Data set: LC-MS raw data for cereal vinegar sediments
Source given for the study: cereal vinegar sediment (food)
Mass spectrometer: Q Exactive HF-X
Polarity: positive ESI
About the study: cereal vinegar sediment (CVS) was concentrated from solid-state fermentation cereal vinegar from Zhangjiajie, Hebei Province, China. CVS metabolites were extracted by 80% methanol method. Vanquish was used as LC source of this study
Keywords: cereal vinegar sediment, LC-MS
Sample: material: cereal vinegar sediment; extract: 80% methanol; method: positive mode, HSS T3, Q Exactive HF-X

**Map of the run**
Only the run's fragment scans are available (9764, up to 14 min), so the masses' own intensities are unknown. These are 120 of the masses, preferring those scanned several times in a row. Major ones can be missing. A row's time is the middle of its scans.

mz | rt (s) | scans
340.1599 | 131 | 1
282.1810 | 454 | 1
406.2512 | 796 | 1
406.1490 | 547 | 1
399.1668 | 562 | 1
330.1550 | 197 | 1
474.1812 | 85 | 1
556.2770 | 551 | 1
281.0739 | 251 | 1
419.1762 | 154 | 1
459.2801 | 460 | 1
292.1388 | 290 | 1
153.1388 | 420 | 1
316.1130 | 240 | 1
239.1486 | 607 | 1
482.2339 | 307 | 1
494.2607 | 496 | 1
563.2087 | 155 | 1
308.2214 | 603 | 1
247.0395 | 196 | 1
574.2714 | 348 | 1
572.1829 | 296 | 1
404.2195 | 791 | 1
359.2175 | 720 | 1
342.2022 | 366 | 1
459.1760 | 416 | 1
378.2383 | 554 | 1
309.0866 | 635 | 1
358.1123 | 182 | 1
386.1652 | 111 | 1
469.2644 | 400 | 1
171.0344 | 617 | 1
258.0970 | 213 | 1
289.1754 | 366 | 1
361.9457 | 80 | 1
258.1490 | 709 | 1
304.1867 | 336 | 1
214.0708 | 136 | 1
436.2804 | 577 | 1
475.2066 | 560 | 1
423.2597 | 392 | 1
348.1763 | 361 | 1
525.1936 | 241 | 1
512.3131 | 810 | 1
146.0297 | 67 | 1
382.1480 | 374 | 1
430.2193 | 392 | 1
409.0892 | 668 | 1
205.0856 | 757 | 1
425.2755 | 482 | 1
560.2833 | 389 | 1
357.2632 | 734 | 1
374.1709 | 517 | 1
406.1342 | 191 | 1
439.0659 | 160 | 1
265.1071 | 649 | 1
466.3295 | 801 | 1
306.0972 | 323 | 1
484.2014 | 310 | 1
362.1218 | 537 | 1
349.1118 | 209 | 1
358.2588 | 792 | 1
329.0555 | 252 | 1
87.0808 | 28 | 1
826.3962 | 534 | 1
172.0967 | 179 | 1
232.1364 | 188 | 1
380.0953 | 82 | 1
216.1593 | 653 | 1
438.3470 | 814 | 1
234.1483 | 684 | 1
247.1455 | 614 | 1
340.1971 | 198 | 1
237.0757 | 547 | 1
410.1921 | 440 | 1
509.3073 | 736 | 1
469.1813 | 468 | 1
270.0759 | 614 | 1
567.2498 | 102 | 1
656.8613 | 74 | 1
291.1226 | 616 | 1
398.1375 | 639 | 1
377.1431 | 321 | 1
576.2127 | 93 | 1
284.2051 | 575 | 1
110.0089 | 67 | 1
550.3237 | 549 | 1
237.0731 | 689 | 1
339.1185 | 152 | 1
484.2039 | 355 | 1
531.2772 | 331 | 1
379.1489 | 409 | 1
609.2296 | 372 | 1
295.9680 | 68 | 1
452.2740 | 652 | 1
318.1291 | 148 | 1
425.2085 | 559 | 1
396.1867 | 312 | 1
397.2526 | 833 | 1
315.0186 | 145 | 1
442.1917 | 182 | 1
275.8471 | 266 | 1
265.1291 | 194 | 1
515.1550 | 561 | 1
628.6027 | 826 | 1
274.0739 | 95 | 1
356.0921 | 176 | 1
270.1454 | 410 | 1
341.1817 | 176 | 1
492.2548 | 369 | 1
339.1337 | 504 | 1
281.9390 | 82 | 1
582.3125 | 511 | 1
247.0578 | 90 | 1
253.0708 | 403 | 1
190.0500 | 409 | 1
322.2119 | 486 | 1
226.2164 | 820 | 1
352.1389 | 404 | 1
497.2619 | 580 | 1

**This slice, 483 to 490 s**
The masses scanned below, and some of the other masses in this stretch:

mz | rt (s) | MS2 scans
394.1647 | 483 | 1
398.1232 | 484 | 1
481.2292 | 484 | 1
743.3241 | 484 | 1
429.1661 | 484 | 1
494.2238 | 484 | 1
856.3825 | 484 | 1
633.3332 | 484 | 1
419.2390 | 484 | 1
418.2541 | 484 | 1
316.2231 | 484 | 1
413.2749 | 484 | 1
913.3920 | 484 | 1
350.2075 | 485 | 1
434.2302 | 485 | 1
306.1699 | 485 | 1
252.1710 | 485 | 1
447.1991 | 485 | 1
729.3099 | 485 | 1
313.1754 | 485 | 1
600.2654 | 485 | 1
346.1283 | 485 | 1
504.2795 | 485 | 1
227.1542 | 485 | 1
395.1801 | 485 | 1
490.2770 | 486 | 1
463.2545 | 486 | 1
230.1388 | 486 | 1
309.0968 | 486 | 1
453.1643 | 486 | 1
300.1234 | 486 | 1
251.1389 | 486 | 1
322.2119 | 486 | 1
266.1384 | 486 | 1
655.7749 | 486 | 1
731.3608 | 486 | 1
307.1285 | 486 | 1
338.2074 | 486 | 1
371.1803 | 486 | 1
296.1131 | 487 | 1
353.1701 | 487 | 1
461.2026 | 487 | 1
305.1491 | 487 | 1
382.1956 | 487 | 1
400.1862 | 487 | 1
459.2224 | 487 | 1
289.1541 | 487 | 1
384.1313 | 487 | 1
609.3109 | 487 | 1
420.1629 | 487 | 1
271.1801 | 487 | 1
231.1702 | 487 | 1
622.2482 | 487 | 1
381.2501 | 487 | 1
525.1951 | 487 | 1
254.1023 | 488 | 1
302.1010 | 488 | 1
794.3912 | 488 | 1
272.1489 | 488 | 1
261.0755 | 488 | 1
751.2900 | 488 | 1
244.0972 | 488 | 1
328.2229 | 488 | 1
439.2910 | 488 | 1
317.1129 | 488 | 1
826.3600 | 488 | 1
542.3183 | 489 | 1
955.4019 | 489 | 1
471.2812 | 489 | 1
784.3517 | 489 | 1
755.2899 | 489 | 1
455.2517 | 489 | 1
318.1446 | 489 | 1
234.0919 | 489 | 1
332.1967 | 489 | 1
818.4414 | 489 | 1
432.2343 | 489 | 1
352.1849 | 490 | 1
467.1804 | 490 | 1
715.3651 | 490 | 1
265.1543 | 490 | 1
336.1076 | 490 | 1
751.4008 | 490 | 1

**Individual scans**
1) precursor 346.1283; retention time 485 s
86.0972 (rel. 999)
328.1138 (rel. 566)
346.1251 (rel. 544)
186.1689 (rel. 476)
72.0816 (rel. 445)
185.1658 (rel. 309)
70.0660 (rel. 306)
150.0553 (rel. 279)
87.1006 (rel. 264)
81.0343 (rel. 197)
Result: Ion formula probably C18H20NO6+. Confidence 0.51.
Peak formulas, by exact mass:
  70.0660 C4H8N+
  72.0816 C4H10N+
  81.0343 C5H5O+
  86.0972 C5H12N+
  150.0553 C8H8NO2+

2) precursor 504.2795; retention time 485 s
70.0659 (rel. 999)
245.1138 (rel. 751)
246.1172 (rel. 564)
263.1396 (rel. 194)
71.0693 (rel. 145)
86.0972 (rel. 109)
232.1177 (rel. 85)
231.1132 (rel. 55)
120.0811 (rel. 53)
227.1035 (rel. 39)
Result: Small ions: 120.0811 C8H10N+, 86.0972 C5H12N+, 70.0659 C4H8N+.

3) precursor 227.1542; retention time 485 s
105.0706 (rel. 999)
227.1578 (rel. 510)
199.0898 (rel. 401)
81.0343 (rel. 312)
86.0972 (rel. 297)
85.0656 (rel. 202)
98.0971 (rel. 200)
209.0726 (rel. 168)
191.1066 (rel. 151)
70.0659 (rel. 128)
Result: Small ions: 105.0706 C8H9+, 98.0971 C6H12N+, 86.0972 C5H12N+, 70.0659 C4H8N+.

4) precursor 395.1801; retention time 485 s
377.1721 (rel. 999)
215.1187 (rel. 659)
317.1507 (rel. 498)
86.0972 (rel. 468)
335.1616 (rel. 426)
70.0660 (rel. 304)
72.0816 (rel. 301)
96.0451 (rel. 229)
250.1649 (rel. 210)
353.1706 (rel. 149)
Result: Losses from the precursor: H2O to 377.1721, C2H2O to 353.1706, C2H4O2 to 335.1616, C6H12O6 to 215.1187. Small ions: 96.0451 C5H6NO+, 86.0972 C5H12N+, 72.0816 C4H10N+, 70.0660 C4H8N+.

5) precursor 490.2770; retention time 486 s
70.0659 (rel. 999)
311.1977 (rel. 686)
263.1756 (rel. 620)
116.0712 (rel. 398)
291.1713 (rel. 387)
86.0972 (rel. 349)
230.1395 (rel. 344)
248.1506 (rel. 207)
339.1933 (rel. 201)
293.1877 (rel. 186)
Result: Small ions: 116.0712 C5H10NO2+, 86.0972 C5H12N+, 70.0659 C4H8N+.

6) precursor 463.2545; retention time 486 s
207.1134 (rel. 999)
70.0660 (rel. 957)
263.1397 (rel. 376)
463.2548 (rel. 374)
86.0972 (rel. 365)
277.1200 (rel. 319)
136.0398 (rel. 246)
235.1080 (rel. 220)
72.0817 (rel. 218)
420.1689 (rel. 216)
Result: Ion formula probably C23H35N4O6+. A better scan would help confirm this. Confidence 0.65.
Peak formulas, by exact mass:
  70.0660 C4H8N+
  72.0817 C4H10N+
  86.0972 C5H12N+
  136.0398 C7H6NO2+
  207.1134 C11H15N2O2+
  235.1080 C12H15N2O3+
  263.1397 C14H19N2O3+
  277.1200 C14H17N2O4+
  463.2548 precursor

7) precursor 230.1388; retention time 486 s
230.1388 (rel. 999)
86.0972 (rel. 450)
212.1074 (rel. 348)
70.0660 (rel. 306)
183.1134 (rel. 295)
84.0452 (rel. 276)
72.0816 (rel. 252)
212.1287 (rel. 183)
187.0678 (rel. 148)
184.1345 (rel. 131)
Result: Ion C11H20NO4+, likely [M+H]+ of C11H19NO4; structure open. Confidence 0.80.
Peak formulas, by exact mass:
  70.0660 C4H8N+
  72.0816 C4H10N+
  84.0452 C4H6NO+
  86.0972 C5H12N+
  184.1345 C10H18NO2+ (loss of CH2O2)
  212.1287 C11H18NO3+ (loss of H2O)
  230.1388 precursor

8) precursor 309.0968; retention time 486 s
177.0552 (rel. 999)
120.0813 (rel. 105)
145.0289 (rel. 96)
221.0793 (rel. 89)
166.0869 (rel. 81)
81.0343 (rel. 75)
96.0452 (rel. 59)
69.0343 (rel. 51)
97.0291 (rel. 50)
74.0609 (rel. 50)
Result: Losses from the precursor: C5H8O4 to 177.0552. Small ions: 120.0813 C8H10N+, 97.0291 C5H5O2+, 96.0452 C5H6NO+, 81.0343 C5H5O+, 69.0343 C4H5O+.

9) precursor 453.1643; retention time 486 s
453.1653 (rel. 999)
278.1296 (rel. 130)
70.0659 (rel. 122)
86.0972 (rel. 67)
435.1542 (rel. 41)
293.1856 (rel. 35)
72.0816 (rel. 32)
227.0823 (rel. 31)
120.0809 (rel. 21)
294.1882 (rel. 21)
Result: Small ions: 120.0809 C8H10N+, 86.0972 C5H12N+, 72.0816 C4H10N+, 70.0659 C4H8N+.

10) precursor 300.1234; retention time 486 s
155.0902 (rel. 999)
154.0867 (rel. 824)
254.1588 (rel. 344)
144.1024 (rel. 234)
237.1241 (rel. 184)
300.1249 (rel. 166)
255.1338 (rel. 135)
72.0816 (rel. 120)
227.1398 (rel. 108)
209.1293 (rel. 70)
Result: Small ions: 154.0867 C8H12NO2+, 144.1024 C7H14NO2+, 72.0816 C4H10N+.

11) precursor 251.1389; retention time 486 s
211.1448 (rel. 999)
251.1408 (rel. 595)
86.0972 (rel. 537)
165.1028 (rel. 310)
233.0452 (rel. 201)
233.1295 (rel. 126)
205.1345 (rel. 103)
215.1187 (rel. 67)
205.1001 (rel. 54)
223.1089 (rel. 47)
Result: Composition C13H19N2O3+; not identified further. Confidence 1.00.
Peak formulas, by exact mass:
  86.0972 C5H12N+
  165.1028 C9H13N2O+ (loss of C4H6O2)
  205.1345 C12H17N2O+ (loss of CH2O2)
  215.1187 C13H15N2O+ (loss of 2 H2O)
  223.1089 C11H15N2O3+ (loss of C2H4)
  233.1295 C13H17N2O2+ (loss of H2O)
  251.1408 precursor

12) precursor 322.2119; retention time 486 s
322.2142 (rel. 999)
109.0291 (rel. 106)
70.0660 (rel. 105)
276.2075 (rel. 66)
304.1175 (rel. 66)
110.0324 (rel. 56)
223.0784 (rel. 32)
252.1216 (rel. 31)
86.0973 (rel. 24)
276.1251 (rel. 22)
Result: Losses from the precursor: CH2O2 to 276.2075. Tentative formulas, best first: C17H28N3O3+ 0.73. The first would be C17H27N3O3 as [M+H]+. Under C17H28N3O3+: assigned ions: 276.2075 C16H26N3O+, 109.0291 C6H5O2+, 86.0973 C5H12N+, 70.0660 C4H8N+.

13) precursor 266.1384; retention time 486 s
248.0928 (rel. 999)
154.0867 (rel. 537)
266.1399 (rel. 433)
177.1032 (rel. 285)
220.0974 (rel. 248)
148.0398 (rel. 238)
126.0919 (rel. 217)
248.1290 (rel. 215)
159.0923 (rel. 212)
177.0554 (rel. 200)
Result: Composition C14H20NO4+; not identified further. Confidence 1.00.
Peak formulas, by exact mass:
  126.0919 C7H12NO+
  148.0398 C8H6NO2+
  154.0867 C8H12NO2+
  177.0554 C10H9O3+ (loss of C4H11NO)
  220.0974 C12H14NO3+ (loss of C2H6O)
  248.1290 C14H18NO3+ (loss of H2O)
  266.1399 precursor

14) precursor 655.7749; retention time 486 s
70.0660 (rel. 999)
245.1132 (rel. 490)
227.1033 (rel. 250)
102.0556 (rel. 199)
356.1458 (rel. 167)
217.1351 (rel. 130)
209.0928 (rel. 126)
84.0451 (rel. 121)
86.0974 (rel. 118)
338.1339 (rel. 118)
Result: Small ions: 102.0556 C4H8NO2+, 86.0974 C5H12N+, 84.0451 C4H6NO+, 70.0660 C4H8N+.

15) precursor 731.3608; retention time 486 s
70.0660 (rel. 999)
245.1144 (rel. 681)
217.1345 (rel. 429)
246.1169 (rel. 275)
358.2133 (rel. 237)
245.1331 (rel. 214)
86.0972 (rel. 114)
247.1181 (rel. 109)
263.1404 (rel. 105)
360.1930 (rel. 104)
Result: Small ions: 86.0972 C5H12N+, 70.0660 C4H8N+.

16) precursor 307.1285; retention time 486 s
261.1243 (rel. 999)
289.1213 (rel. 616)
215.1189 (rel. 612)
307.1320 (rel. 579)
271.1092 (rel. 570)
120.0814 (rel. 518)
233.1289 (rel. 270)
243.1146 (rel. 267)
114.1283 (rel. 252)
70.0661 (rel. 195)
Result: Ion C15H19N2O5+, likely [M+H]+ of C15H18N2O5; structure open. Confidence 0.71.
Peak formulas, by exact mass:
  70.0661 C4H8N+
  120.0814 C8H10N+
  215.1189 C13H15N2O+ (loss of C2H4O4)
  233.1289 C13H17N2O2+ (loss of C2H2O3)
  243.1146 C14H15N2O2+ (loss of CH2O2 + H2O)
  261.1243 C14H17N2O3+ (loss of CH2O2)
  271.1092 C15H15N2O3+ (loss of 2 H2O)
  307.1320 precursor

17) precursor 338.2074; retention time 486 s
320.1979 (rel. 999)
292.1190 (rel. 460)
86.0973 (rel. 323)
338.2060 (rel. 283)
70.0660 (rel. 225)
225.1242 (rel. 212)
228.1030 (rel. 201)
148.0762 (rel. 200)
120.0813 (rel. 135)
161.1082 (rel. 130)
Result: Ion C17H28N3O4+, likely [M+H]+ of C17H27N3O4; structure open. Confidence 0.83.
Peak formulas, by exact mass:
  70.0660 C4H8N+
  86.0973 C5H12N+
  120.0813 C8H10N+
  148.0762 C9H10NO+
  161.1082 C10H13N2+
  225.1242 C11H17N2O3+
  228.1030 C14H14NO2+
  320.1979 C17H26N3O3+ (loss of H2O)
  338.2060 precursor

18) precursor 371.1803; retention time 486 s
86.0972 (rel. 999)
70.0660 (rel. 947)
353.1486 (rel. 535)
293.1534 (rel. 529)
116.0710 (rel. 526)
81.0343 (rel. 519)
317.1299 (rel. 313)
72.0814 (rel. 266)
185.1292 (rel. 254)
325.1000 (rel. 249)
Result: Small ions: 116.0710 C5H10NO2+, 86.0972 C5H12N+, 81.0343 C5H5O+, 72.0814 C4H10N+, 70.0660 C4H8N+.

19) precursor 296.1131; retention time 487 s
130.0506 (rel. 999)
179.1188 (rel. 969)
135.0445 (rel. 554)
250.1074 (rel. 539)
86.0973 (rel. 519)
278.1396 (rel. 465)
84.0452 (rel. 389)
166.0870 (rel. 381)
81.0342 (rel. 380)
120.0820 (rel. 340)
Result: Ion C14H18NO6+, likely [M+H]+ of C14H17NO6; structure open. Confidence 0.96. Likely class: Carboxylic acids and derivatives.
Peak formulas, by exact mass:
  81.0342 C5H5O+
  84.0452 C4H6NO+
  86.0973 C5H12N+
  120.0820 C8H10N+
  130.0506 C5H8NO3+
  135.0445 C8H7O2+
  166.0870 C9H12NO2+

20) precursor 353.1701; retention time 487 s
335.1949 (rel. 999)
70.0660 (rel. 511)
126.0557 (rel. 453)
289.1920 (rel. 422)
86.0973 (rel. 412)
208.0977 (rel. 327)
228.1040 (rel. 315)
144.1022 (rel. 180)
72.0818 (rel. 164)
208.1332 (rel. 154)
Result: Ion formula probably C17H25N2O6+. This ion alone may not settle the call. Confidence 0.52.
Peak formulas, by exact mass:
  70.0660 C4H8N+
  72.0818 C4H10N+
  86.0973 C5H12N+
  126.0557 C6H8NO2+
  144.1022 C7H14NO2+
  208.0977 C11H14NO3+
  208.1332 C12H18NO2+

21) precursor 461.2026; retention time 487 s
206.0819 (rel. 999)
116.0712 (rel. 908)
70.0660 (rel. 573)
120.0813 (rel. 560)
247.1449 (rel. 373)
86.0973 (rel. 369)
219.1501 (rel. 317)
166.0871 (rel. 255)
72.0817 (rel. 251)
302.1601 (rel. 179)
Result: Ion formula probably C22H29N4O7+. Confidence 0.56.
Peak formulas, by exact mass:
  70.0660 C4H8N+
  72.0817 C4H10N+
  86.0973 C5H12N+
  116.0712 C5H10NO2+
  120.0813 C8H10N+
  166.0871 C9H12NO2+
  206.0819 C11H12NO3+
  219.1501 C13H19N2O+
  247.1449 C14H19N2O2+

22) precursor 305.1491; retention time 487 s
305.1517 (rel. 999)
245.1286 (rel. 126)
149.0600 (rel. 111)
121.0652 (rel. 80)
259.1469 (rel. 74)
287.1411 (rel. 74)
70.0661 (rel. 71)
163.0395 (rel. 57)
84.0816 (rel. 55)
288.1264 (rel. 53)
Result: Ion formula probably C16H21N2O4+. Confidence 0.87.
Peak formulas, by exact mass:
  70.0661 C4H8N+
  84.0816 C5H10N+
  121.0652 C8H9O+
  149.0600 C9H9O2+
  163.0395 C9H7O3+
  245.1286 C14H17N2O2+ (loss of C2H4O2)
  287.1411 C16H19N2O3+ (loss of H2O)
  305.1517 precursor

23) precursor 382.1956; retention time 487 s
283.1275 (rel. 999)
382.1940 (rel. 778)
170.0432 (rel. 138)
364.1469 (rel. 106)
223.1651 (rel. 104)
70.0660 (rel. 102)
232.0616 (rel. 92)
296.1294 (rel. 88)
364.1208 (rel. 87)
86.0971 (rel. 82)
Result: Small ions: 86.0971 C5H12N+, 70.0660 C4H8N+.

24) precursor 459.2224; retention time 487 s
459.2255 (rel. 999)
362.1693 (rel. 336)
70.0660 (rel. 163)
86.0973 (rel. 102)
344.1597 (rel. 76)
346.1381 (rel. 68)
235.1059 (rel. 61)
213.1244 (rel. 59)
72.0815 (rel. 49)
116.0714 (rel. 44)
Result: Ion C21H32N4NaO6+, likely [M+Na]+ of C21H32N4O6; structure open. This ion alone may not settle the call. Confidence 0.71.
Peak formulas, by exact mass:
  70.0660 C4H8N+
  72.0815 C4H10N+
  86.0973 C5H12N+
  116.0714 C5H10NO2+
  213.1244 C10H17N2O3+
  235.1059 C10H16N2NaO3+
  344.1597 C16H23N3NaO4+
  346.1381 C15H21N3NaO5+
  362.1693 C16H25N3NaO5+ (loss of C5H7NO)
  459.2255 precursor

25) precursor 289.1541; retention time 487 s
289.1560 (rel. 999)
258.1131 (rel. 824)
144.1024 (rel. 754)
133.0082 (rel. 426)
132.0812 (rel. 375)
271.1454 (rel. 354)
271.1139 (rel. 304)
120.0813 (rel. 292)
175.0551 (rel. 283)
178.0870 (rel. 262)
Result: Ion formula probably C16H21N2O3+. Confidence 0.72.
Peak formulas, by exact mass:
  120.0813 C8H10N+
  132.0812 C9H10N+
  144.1024 C7H14NO2+
  178.0870 C10H12NO2+
  258.1131 C15H16NO3+ (loss of CH5N)
  271.1454 C16H19N2O2+ (loss of H2O)
  289.1560 precursor

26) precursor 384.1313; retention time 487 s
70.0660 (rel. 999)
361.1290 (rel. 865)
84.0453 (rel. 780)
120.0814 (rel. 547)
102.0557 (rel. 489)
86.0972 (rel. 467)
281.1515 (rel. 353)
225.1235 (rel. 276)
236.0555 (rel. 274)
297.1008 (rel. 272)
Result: Small ions: 120.0814 C8H10N+, 102.0557 C4H8NO2+, 86.0972 C5H12N+, 84.0453 C4H6NO+, 70.0660 C4H8N+.

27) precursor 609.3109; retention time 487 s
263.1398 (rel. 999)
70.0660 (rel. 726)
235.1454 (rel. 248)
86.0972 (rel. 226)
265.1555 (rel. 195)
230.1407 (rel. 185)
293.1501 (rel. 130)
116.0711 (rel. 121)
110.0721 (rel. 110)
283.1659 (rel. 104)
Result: Small ions: 116.0711 C5H10NO2+, 110.0721 C5H8N3+, 86.0972 C5H12N+, 70.0660 C4H8N+.

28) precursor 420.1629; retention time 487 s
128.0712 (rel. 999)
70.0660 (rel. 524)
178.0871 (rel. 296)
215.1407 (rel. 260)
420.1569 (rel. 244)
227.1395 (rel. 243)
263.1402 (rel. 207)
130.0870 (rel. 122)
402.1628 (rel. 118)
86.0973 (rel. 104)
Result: Small ions: 130.0870 C6H12NO2+, 128.0712 C6H10NO2+, 86.0973 C5H12N+, 70.0660 C4H8N+.

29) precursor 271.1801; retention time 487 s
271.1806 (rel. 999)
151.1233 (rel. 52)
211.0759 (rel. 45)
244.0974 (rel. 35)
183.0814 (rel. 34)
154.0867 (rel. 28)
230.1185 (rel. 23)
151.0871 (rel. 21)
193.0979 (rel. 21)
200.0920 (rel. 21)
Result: Probably not a sample metabolite as such: calcium adduct ion, CaC11H27N4O+. Confidence 0.52.

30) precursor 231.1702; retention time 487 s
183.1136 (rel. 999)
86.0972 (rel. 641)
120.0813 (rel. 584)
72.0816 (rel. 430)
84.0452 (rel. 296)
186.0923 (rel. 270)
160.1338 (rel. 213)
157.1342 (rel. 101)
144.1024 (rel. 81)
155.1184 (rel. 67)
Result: Ion C11H23N2O3+, likely [M+H]+ of C11H22N2O3; structure open. Confidence 0.99.
Peak formulas, by exact mass:
  72.0816 C4H10N+
  84.0452 C4H6NO+
  86.0972 C5H12N+
  120.0813 C8H10N+
  144.1024 C7H14NO2+ (loss of C4H9NO)
  155.1184 C8H15N2O+ (loss of C3H8O2)
  157.1342 C8H17N2O+ (loss of C3H6O2)
  160.1338 C8H18NO2+ (loss of C3H5NO)
  183.1136 C9H15N2O2+

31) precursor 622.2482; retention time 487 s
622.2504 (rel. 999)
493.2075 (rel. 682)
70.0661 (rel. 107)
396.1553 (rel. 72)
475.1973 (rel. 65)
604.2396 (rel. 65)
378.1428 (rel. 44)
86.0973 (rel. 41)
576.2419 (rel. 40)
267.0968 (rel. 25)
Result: Ion formula probably C29H37N5NaO9+. This ion alone may not settle the call. Confidence 0.89.
Peak formulas, by exact mass:
  70.0661 C4H8N+
  86.0973 C5H12N+
  396.1553 C19H23N3NaO5+
  493.2075 C24H30N4NaO6+
  604.2396 C29H35N5NaO8+ (loss of H2O)
  622.2504 precursor

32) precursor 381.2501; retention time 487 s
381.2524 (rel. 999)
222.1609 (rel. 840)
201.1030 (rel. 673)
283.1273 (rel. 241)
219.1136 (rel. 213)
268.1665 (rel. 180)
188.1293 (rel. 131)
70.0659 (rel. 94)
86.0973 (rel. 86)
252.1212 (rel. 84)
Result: Small ions: 86.0973 C5H12N+, 70.0659 C4H8N+.

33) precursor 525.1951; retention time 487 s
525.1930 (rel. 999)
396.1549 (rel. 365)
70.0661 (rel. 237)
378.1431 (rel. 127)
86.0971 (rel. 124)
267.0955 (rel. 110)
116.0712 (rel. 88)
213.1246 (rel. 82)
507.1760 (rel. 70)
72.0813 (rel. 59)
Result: Losses from the precursor: C5H7NO3 to 396.1549. Small ions: 116.0712 C5H10NO2+, 86.0971 C5H12N+, 72.0813 C4H10N+.

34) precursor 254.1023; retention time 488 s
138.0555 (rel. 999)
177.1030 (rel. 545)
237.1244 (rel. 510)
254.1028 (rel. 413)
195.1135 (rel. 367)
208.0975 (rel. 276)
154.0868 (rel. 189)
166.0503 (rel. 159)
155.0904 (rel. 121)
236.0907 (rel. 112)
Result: Ion C12H16NO5+, likely [M+H]+ of C12H15NO5; structure open. Confidence 0.80.
Peak formulas, by exact mass:
  138.0555 C7H8NO2+
  154.0868 C8H12NO2+
  166.0503 C8H8NO3+ (loss of C4H8O2)
  208.0975 C11H14NO3+ (loss of CH2O2)
  254.1028 precursor

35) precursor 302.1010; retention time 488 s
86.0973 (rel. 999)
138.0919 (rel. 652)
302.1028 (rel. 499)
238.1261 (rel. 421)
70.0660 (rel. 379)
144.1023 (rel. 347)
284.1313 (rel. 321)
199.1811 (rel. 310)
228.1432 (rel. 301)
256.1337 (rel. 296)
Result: Small ions: 144.1023 C7H14NO2+, 138.0919 C8H12NO+, 86.0973 C5H12N+, 70.0660 C4H8N+.

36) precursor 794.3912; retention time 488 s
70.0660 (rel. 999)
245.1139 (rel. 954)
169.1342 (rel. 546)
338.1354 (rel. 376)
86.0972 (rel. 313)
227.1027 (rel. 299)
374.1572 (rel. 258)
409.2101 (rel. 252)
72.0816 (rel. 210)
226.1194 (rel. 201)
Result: Small ions: 169.1342 C9H17N2O+, 86.0972 C5H12N+, 72.0816 C4H10N+, 70.0660 C4H8N+.

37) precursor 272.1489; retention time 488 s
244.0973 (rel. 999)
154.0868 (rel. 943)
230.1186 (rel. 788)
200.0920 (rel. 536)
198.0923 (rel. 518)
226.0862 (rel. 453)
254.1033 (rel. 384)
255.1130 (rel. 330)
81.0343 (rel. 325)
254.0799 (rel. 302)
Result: Small ions: 154.0868 C8H12NO2+, 81.0343 C5H5O+.

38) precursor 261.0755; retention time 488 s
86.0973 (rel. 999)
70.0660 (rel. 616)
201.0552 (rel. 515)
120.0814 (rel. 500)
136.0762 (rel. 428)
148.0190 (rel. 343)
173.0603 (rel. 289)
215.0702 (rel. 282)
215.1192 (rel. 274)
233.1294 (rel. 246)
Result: Losses from the precursor: CH2O2 to 215.0702, C2H4O2 to 201.0552. Small ions: 86.0973 C5H12N+, 70.0660 C4H8N+.

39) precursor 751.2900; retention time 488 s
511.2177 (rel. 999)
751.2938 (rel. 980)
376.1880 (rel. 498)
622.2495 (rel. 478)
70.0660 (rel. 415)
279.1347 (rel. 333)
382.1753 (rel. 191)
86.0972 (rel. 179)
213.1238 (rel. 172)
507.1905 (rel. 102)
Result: Ion C34H44N6NaO12+, likely [M+Na]+ of C34H44N6O12; structure open. This ion alone may not settle the call. Confidence 0.71.
Peak formulas, by exact mass:
  70.0660 C4H8N+
  86.0972 C5H12N+
  213.1238 C10H17N2O3+
  376.1880 C19H26N3O5+
  622.2495 C29H37N5NaO9+
  751.2938 precursor

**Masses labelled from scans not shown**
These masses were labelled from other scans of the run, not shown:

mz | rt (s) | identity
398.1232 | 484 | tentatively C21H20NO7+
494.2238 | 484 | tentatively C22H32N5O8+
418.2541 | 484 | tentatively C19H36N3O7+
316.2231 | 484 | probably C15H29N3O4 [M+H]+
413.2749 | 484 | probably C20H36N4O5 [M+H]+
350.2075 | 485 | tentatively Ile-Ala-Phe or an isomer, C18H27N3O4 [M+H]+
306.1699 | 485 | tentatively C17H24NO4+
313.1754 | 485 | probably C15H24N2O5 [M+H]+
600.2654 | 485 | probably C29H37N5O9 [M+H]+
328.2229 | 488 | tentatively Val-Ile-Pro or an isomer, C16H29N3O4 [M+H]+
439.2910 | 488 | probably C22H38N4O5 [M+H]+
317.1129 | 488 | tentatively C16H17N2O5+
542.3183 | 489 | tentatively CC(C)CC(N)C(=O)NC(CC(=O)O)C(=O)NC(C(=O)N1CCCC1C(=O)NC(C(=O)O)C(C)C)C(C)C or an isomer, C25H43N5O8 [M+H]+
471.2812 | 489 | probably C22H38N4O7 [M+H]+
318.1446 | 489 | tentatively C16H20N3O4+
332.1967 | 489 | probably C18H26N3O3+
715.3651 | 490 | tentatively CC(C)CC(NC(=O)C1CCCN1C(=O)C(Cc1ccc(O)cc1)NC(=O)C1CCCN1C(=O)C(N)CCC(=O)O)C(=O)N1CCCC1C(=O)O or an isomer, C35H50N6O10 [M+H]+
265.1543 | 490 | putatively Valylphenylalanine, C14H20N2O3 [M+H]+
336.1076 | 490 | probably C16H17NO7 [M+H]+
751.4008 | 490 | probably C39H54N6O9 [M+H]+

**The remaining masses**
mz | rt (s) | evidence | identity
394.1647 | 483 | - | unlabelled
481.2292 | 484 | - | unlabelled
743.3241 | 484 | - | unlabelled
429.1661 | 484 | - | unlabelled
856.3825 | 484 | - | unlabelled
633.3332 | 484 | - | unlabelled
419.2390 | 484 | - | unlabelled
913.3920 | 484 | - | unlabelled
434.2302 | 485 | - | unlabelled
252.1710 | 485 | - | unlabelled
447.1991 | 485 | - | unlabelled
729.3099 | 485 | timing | probably [M+H]+ of the molecule that gives 751.2900 (C34H44N6O12)
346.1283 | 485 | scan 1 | tentatively C18H20NO6+
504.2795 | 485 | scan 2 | unlabelled
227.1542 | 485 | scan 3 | unlabelled
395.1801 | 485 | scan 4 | unlabelled
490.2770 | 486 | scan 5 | unlabelled
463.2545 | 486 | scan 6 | tentatively C23H35N4O6+
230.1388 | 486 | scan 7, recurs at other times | probably C11H19NO4 [M+H]+ (perhaps background, or a peak's tail)
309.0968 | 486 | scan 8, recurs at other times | unlabelled (perhaps background, or a peak's tail)
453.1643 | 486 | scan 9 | unlabelled
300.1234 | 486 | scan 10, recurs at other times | unlabelled (perhaps background, or a peak's tail)
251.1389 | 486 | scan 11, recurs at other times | C13H19N2O3+ (perhaps background, or a peak's tail)
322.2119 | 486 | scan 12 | unlabelled
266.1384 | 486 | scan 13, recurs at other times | C14H20NO4+ (perhaps background, or a peak's tail)
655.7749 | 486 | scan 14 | unlabelled
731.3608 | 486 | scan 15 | unlabelled
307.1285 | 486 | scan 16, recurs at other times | probably C15H18N2O5 [M+H]+ (perhaps background, or a peak's tail)
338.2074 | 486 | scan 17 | probably C17H27N3O4 [M+H]+
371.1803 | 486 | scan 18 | unlabelled
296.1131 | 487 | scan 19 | probably C14H17NO6 [M+H]+
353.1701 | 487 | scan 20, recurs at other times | tentatively C17H25N2O6+ (perhaps background, or a peak's tail)
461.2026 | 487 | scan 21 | tentatively C22H29N4O7+
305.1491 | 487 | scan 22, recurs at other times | tentatively C16H21N2O4+ (perhaps background, or a peak's tail)
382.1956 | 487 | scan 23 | unlabelled
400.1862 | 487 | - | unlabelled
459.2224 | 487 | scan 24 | probably C21H32N4O6 [M+Na]+
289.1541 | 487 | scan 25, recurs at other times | tentatively C16H21N2O3+ (perhaps background, or a peak's tail)
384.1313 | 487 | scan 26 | unlabelled
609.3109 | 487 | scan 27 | unlabelled
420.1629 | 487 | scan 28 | unlabelled
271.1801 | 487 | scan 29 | probably a calcium adduct ion
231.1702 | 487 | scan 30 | probably C11H22N2O3 [M+H]+
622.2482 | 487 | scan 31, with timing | probably [M+Na]+ of the molecule that gives 600.2654 (C29H37N5O9)
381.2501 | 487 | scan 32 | unlabelled
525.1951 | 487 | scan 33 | unlabelled
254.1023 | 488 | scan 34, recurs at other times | probably C12H15NO5 [M+H]+ (perhaps background, or a peak's tail)
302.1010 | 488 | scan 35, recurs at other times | unlabelled (perhaps background, or a peak's tail)
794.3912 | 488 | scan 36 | unlabelled
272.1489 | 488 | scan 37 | unlabelled
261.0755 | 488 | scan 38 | unlabelled
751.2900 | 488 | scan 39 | probably C34H44N6O12 [M+Na]+
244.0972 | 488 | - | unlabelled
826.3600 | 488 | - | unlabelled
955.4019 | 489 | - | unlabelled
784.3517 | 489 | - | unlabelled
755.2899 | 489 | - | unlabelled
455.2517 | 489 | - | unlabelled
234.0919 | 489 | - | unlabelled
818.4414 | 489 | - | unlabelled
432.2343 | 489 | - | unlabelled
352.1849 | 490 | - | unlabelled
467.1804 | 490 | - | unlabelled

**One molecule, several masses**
- At 485 s, 2 masses probably come from one molecule, C29H37N5O9: 600.2654 [M+H]+ and 622.2482 [M+Na]+.
- At 488 s, 2 masses probably come from one molecule, C34H44N6O12: 751.2900 [M+Na]+ and 729.3099 [M+H]+.